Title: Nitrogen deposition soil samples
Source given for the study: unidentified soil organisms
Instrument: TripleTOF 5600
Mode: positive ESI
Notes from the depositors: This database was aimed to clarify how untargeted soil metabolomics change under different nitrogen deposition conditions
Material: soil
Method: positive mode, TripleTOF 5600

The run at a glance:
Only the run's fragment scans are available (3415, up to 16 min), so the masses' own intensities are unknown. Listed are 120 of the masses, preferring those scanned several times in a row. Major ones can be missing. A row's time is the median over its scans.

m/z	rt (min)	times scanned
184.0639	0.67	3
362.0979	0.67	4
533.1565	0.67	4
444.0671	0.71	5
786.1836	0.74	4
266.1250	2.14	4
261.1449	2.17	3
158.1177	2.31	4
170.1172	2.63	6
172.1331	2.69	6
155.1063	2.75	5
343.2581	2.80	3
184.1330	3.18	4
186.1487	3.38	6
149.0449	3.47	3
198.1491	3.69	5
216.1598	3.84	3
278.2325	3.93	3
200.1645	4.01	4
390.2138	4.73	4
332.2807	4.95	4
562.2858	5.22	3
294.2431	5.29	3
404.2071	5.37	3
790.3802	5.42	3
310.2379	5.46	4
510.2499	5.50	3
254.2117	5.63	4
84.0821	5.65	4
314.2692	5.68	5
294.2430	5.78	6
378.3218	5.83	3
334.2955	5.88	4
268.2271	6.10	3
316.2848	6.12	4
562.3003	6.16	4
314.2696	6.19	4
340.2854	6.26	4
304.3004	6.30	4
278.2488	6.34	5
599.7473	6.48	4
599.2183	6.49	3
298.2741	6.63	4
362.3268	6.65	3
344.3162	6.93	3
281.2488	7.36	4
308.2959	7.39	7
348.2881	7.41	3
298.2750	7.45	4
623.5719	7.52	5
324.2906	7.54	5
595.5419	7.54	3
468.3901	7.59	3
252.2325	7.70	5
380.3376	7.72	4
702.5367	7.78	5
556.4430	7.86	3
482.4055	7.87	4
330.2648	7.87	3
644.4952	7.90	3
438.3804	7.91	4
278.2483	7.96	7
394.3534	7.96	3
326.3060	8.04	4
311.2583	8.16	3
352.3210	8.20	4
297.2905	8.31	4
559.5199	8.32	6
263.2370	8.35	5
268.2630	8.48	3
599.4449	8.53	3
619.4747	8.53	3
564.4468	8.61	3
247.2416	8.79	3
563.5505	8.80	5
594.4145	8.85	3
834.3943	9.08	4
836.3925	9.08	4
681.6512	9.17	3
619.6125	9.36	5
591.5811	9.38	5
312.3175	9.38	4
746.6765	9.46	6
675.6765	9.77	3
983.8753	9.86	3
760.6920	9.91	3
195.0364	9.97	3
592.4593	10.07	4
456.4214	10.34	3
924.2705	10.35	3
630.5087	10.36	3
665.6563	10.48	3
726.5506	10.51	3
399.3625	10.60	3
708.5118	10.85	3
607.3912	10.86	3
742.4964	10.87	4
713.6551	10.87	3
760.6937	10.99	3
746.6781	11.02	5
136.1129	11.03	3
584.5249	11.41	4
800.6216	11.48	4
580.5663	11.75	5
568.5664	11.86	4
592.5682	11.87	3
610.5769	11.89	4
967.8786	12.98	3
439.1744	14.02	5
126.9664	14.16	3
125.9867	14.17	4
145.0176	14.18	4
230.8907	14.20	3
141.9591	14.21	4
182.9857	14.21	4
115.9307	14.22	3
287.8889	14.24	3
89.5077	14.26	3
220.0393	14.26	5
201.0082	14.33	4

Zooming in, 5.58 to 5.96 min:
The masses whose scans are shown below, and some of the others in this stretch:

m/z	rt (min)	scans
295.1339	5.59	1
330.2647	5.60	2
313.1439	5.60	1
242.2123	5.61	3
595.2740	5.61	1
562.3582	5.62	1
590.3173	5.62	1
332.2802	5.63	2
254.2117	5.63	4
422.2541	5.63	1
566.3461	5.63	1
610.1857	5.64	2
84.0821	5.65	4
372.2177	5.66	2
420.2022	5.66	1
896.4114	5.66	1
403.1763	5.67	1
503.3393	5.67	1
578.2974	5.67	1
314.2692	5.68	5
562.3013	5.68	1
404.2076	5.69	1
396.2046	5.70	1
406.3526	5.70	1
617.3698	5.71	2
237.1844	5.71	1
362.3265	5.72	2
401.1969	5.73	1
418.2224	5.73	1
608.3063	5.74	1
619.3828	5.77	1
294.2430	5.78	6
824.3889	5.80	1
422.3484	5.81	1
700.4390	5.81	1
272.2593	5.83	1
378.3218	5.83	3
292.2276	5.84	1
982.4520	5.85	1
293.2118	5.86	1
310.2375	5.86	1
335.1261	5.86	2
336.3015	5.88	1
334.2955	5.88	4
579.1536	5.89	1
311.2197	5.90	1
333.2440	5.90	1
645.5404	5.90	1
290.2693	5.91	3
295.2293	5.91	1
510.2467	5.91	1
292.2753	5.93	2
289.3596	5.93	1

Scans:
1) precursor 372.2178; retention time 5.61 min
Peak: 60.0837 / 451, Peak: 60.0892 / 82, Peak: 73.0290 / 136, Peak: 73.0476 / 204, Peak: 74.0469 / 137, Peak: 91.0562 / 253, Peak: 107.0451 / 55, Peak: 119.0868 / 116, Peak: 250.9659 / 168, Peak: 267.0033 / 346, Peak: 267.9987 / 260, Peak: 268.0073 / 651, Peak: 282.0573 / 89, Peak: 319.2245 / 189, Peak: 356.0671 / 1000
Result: Small ions: 119.0868 C9H11+, 73.0290 C3H5O2+. No confident formula. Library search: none.

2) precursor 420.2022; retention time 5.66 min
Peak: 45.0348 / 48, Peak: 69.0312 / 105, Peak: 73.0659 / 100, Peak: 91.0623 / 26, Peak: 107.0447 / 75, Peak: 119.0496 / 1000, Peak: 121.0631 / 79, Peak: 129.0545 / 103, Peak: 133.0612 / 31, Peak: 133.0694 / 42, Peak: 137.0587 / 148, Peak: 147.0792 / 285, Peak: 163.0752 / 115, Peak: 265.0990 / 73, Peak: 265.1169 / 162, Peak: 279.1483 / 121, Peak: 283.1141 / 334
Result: Best ion formula, uncertain: C22H30NO7+. (p = 0.84)

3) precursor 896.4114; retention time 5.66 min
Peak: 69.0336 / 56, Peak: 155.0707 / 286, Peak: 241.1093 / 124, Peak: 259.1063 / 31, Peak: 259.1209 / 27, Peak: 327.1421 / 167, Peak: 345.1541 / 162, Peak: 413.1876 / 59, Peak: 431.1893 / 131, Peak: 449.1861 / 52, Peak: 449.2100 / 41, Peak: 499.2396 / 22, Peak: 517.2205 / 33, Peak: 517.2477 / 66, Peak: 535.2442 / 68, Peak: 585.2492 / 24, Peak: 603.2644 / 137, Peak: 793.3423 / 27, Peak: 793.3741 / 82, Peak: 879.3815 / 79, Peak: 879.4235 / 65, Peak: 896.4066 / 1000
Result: Losses from the precursor: NH3 to 879.3815. Best ion formula, uncertain: C40H66NO21+. A better scan would help confirm this. (p = 0.86)

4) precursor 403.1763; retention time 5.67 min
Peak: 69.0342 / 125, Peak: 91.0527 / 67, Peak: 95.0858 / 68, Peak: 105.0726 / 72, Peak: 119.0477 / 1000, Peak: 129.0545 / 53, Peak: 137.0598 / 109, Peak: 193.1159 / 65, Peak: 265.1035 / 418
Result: Best ion formula, uncertain: C22H27O7+. A better scan would help confirm this.

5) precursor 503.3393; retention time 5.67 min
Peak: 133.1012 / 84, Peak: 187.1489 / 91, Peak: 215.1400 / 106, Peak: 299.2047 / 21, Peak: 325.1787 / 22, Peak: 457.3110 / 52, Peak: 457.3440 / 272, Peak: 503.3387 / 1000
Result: Best ion formula, uncertain: C30H47O6+. A better scan would help confirm this.

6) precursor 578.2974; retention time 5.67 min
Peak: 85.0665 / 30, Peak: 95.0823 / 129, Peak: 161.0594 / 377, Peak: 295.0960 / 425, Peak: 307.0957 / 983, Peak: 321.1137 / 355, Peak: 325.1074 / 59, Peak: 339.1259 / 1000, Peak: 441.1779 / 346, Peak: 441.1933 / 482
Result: Best ion formula, uncertain: C30H44NO10+. (p = 0.51)

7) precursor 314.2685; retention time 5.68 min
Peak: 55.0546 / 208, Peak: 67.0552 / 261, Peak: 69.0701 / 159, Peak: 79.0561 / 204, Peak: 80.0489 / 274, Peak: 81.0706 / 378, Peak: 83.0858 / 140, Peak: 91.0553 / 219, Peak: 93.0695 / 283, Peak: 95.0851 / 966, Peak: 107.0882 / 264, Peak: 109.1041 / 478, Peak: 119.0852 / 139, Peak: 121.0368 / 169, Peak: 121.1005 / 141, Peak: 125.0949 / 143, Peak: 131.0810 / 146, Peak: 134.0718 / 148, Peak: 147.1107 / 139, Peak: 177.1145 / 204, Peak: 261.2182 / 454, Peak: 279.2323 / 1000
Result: Losses from the precursor: H2O + NH3 to 279.2323. Best ion formula, uncertain: C18H36NO3+. (p = 0.87)

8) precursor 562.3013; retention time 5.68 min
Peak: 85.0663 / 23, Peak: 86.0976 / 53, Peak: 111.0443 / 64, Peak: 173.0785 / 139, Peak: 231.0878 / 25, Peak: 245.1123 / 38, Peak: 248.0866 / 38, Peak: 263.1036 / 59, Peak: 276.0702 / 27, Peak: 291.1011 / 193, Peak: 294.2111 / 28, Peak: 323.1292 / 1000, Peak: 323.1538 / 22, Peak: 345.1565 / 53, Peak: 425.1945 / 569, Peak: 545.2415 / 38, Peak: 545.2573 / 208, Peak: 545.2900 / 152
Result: Best ion formula, uncertain: C30H44NO9+. Much of the strong signal is not assigned to this ion.

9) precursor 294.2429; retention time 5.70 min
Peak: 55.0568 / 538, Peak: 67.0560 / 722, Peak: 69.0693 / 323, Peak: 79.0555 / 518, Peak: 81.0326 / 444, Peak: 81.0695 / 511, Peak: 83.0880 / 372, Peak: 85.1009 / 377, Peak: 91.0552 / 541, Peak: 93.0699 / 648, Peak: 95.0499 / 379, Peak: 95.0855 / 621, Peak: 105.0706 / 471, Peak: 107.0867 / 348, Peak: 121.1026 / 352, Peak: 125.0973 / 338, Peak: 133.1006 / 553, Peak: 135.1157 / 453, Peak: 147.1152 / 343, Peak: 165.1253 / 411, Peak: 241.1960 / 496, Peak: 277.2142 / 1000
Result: Composition C18H32NO2+; not identified further. (p = 0.99)

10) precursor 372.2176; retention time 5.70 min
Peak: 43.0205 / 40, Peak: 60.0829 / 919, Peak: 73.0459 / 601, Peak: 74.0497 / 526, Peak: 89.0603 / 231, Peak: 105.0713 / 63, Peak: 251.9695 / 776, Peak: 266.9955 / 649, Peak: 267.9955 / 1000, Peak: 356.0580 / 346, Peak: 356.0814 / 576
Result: Best ion formula, uncertain: C22H30NO4+. Much of the strong signal is not assigned to this ion.

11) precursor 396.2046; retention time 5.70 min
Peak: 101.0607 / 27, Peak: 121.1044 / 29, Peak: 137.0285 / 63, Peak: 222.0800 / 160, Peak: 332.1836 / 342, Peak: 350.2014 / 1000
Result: Losses from the precursor: CH2O2 to 350.2014. Ranked ion formulas (unconfirmed): C17H34NO7S+, score 0.19. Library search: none.

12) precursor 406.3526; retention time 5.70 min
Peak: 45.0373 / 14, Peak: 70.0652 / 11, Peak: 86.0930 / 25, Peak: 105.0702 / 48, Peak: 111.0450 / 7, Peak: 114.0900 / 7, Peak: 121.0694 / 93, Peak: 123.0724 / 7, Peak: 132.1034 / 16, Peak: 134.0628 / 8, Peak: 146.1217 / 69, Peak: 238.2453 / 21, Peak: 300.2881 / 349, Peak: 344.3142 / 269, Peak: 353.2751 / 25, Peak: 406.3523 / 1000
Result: Tentatively CCCCCCCCCCCCN(CCOCCO)CCOCCOCCO or a related isomer (C22H47NO5, [M+H]+). (p = 0.63)

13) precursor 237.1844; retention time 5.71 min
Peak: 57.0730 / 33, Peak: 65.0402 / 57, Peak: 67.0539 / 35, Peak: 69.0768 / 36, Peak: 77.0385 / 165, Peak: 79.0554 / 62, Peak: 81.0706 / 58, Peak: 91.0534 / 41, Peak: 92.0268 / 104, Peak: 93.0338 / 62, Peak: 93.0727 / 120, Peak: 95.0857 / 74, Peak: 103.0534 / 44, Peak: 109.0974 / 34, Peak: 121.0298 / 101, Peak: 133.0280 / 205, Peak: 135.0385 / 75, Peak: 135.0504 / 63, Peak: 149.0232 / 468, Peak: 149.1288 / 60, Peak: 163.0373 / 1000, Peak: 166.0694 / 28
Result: Best ion formula, uncertain: C15H25O2+. Much of the strong signal is not assigned to this ion.

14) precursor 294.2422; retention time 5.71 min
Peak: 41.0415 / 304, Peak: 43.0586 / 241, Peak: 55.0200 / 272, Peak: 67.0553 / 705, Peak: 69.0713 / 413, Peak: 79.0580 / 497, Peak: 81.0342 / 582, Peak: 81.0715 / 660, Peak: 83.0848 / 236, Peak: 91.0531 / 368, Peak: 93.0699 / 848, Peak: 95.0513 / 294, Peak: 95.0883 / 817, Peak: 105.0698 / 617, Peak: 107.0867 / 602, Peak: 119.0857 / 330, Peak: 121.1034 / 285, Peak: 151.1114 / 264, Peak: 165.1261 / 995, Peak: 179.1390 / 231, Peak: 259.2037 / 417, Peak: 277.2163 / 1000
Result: Losses from the precursor: NH3 to 277.2163, H2O + NH3 to 259.2037. Best ion formula, uncertain: C18H32NO2+. (p = 0.88)

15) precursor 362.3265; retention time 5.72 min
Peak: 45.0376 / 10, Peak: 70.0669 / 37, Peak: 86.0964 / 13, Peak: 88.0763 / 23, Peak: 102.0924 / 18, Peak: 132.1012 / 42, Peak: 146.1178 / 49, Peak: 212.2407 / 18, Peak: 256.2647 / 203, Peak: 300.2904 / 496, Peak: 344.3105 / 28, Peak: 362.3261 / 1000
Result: Tentatively CCCCCCCCCCCCN(CCOCCO)CCOCCO or a related isomer (C20H43NO4, [M+H]+). (p = 0.55) Likely class: Organonitrogen compounds.

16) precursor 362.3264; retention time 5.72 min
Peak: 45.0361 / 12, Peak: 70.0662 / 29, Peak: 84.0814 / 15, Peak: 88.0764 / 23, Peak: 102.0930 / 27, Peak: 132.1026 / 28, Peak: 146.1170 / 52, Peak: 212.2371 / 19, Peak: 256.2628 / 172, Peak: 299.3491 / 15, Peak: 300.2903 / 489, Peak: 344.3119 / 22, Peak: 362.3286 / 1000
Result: Tentatively CCCCCCCCCCCCN(CCOCCO)CCOCCO or a related isomer (C20H43NO4, [M+H]+). (p = 0.55) Likely class: Organonitrogen compounds.

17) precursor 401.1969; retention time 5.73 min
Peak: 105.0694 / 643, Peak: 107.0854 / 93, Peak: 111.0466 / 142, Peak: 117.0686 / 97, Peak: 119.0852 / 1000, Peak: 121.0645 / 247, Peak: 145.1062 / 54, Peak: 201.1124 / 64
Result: Tentatively CCc1ccc(C2OC3COC(c4ccc(C)cc4)OC3C(C(O)CO)O2)cc1 or a related isomer (C23H28O6, [M+H]+). (p = 0.50).
Candidates for C23H28O6 [M+H]+, with the chance of each: CCc1ccc(C2OC3COC(c4ccc(C)cc4)OC3C(C(O)CO)O2)cc1 (18%); CCc1ccc(C2OCC3OC(c4ccc(C)cc4)OC(C(O)CO)C3O2)cc1 (13%); Cc1ccc(C2OCC3OC(c4ccc(C)c(C)c4)OC(C(O)CO)C3O2)cc1 (10%); Cc1ccc(C2OC3COC(c4ccc(C)c(C)c4)OC3C(C(O)CO)O2)cc1 (6%); not listed (53%)

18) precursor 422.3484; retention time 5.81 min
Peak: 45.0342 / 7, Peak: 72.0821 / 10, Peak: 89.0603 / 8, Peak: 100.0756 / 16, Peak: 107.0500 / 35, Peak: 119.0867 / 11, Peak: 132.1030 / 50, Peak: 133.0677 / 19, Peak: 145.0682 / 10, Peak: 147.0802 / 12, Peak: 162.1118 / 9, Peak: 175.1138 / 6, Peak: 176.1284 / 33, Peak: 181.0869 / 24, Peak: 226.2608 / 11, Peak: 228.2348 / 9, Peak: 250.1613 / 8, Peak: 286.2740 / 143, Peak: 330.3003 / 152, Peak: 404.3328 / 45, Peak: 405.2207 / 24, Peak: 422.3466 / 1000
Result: Likely formula C22H48NO6 ([M]+, ion C22H48NO6+). (p = 0.79).
Candidates for C22H48NO6 [M]+, with the chance of each: CCCCCCCCCCCC[N+](CCOCCO)(CC(O)CO)CC(O)CO (in silico) (9%); CCCCCCCCCCCC[N+](CCOCO)(CCOCO)CCOCCO (in silico) (3%); not listed (88%)

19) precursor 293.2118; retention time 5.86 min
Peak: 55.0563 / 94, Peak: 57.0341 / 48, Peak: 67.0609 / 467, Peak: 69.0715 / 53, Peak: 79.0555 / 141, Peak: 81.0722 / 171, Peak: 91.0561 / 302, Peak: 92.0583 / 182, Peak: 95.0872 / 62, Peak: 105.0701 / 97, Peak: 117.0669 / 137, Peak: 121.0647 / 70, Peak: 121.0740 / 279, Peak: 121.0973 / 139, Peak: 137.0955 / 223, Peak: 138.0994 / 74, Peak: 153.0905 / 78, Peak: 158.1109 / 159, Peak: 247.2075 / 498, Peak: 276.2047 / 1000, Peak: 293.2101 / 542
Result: Losses from the precursor: CH2O2 to 247.2075. Composition C18H29O3+; not identified further. Another ion of the same compound would help confirm this. Much of the strong signal is not assigned to this ion.

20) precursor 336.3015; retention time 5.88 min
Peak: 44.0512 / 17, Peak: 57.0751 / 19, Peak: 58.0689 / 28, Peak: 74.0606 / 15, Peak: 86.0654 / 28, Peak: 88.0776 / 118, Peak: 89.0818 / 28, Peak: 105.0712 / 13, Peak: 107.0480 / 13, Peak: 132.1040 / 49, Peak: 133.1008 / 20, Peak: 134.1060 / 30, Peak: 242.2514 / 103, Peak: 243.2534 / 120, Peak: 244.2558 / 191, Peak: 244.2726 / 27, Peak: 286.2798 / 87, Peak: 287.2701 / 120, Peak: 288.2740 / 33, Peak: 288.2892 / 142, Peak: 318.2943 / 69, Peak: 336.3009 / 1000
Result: Best ion formula, uncertain: C18H40NO4+. The selected precursor is its M+2 isotope peak.

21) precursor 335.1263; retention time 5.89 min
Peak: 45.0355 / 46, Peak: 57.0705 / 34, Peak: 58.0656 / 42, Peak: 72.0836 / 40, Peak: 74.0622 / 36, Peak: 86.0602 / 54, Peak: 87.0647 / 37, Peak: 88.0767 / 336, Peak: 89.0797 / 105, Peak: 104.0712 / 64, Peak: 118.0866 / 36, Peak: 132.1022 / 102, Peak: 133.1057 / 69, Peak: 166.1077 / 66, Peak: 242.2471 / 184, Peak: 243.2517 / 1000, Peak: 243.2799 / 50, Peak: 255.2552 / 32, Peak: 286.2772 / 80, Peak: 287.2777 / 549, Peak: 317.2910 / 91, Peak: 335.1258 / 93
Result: Composition C19H20NaO4+; not identified further. Another ion of the same compound would help confirm this.

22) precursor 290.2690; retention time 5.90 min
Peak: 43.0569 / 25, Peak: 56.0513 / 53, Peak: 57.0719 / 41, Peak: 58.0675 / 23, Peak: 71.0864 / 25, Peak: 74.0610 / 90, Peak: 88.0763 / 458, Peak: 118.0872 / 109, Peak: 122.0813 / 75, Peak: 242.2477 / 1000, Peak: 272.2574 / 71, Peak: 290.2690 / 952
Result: Tentatively N,N-bis(2-hydroxyethyl)dodecan-1-amine oxide, CCCCCCCCCCCC[N+]([O-])(CCO)CCO or a related isomer (C16H35NO3, [M+H]+). (p = 0.51) Likely class: Organonitrogen compounds.

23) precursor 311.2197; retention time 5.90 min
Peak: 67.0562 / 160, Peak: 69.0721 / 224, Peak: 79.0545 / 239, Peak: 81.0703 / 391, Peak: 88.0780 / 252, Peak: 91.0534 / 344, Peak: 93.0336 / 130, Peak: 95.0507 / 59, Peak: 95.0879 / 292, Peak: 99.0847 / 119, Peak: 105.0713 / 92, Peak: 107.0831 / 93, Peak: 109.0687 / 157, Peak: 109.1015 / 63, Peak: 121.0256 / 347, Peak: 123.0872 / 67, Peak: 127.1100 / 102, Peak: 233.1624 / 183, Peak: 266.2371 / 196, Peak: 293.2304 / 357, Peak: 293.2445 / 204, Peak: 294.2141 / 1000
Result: Best ion formula, uncertain: C18H31O4+. A better scan would help confirm this. Much of the strong signal is not assigned to this ion.

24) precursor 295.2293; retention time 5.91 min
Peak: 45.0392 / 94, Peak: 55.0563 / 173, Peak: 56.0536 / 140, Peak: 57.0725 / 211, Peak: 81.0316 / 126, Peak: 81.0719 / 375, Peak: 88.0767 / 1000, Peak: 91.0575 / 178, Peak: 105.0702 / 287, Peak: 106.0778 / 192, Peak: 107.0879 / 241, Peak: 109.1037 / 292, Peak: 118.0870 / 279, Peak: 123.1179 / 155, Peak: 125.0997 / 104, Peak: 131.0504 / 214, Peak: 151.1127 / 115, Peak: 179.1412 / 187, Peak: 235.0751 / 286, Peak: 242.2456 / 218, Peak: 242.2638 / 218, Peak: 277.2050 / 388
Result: Composition C18H31O3+; not identified further. A better scan would help confirm this. Much of the strong signal is not assigned to this ion.

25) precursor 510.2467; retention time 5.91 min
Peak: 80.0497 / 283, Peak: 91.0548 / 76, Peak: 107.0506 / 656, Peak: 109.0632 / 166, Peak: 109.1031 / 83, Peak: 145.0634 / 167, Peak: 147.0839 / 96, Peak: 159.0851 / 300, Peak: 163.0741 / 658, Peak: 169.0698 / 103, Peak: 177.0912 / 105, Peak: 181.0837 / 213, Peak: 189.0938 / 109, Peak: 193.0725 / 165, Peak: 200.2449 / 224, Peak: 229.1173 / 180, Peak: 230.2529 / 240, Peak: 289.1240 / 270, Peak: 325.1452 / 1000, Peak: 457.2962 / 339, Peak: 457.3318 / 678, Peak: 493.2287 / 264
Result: Small ions: 91.0548 C7H7+, 80.0497 C5H6N+. No confident formula. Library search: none.

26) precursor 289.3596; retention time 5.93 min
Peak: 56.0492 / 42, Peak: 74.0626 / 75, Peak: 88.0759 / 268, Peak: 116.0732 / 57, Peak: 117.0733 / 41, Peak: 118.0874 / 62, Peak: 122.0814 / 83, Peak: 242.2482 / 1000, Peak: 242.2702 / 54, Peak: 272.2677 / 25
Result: Small ions: 88.0759 C4H10NO+. No confident formula. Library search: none.

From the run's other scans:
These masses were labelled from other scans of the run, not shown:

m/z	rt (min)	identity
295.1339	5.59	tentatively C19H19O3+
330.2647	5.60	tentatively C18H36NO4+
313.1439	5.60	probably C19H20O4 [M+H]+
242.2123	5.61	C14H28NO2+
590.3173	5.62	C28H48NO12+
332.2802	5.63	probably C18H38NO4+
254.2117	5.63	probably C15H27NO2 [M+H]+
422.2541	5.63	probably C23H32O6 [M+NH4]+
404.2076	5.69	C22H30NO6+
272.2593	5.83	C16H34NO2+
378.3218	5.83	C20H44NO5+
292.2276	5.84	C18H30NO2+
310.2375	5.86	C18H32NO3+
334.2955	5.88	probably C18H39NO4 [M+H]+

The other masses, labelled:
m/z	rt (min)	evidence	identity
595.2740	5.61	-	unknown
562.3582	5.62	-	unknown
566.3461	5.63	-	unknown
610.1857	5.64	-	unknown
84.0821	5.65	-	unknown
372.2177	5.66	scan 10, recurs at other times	tentatively C22H30NO4+ (the spectrum may be mixed) (perhaps background, or a peak's tail)
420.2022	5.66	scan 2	tentatively C22H30NO7+
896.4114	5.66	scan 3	tentatively C40H66NO21+
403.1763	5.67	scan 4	tentatively C22H27O7+
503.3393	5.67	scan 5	tentatively C30H47O6+
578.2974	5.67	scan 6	tentatively C30H44NO10+
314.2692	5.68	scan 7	tentatively C18H36NO3+
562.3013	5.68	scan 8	tentatively C30H44NO9+ (the spectrum may be mixed)
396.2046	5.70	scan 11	unknown
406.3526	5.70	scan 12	tentatively CCCCCCCCCCCCN(CCOCCO)CCOCCOCCO or an isomer, C22H47NO5 [M+H]+, usually a lab contaminant
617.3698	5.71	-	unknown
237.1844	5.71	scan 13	tentatively C15H25O2+ (the spectrum may be mixed)
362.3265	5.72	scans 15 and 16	tentatively CCCCCCCCCCCCN(CCOCCO)CCOCCO or an isomer, C20H43NO4 [M+H]+, usually a lab contaminant
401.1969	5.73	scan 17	tentatively CCc1ccc(C2OC3COC(c4ccc(C)cc4)OC3C(C(O)CO)O2)cc1 or an isomer, C23H28O6 [M+H]+
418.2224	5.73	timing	probably [M+NH4]+ of the molecule that gives 401.1969 (C23H28O6)
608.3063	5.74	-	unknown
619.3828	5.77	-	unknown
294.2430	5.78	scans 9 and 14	C18H32NO2+
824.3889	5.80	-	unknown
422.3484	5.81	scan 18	probably C22H48NO6 [M]+
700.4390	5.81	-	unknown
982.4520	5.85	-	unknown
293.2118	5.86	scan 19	probably C18H29O3+ (the spectrum may be mixed)
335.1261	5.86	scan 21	probably C19H20NaO4+
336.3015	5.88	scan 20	perhaps an isotope peak of C18H40NO4+
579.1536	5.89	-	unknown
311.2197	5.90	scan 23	tentatively C18H31O4+ (the spectrum may be mixed)
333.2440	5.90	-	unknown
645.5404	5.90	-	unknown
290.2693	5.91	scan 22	tentatively N,N-bis(2-hydroxyethyl)dodecan-1-amine oxide or an isomer, C16H35NO3 [M+H]+, usually a lab contaminant
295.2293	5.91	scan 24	probably C18H31O3+ (the spectrum may be mixed)
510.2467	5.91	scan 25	unknown
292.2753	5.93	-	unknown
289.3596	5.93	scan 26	unknown

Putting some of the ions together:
- At 5.73 min, 2 masses probably come from one molecule, tentatively CCc1ccc(C2OC3COC(c4ccc(C)cc4)OC3C(C(O)CO)O2)cc1 or an isomer (C23H28O6): 401.1969 [M+H]+ and 418.2224 [M+NH4]+.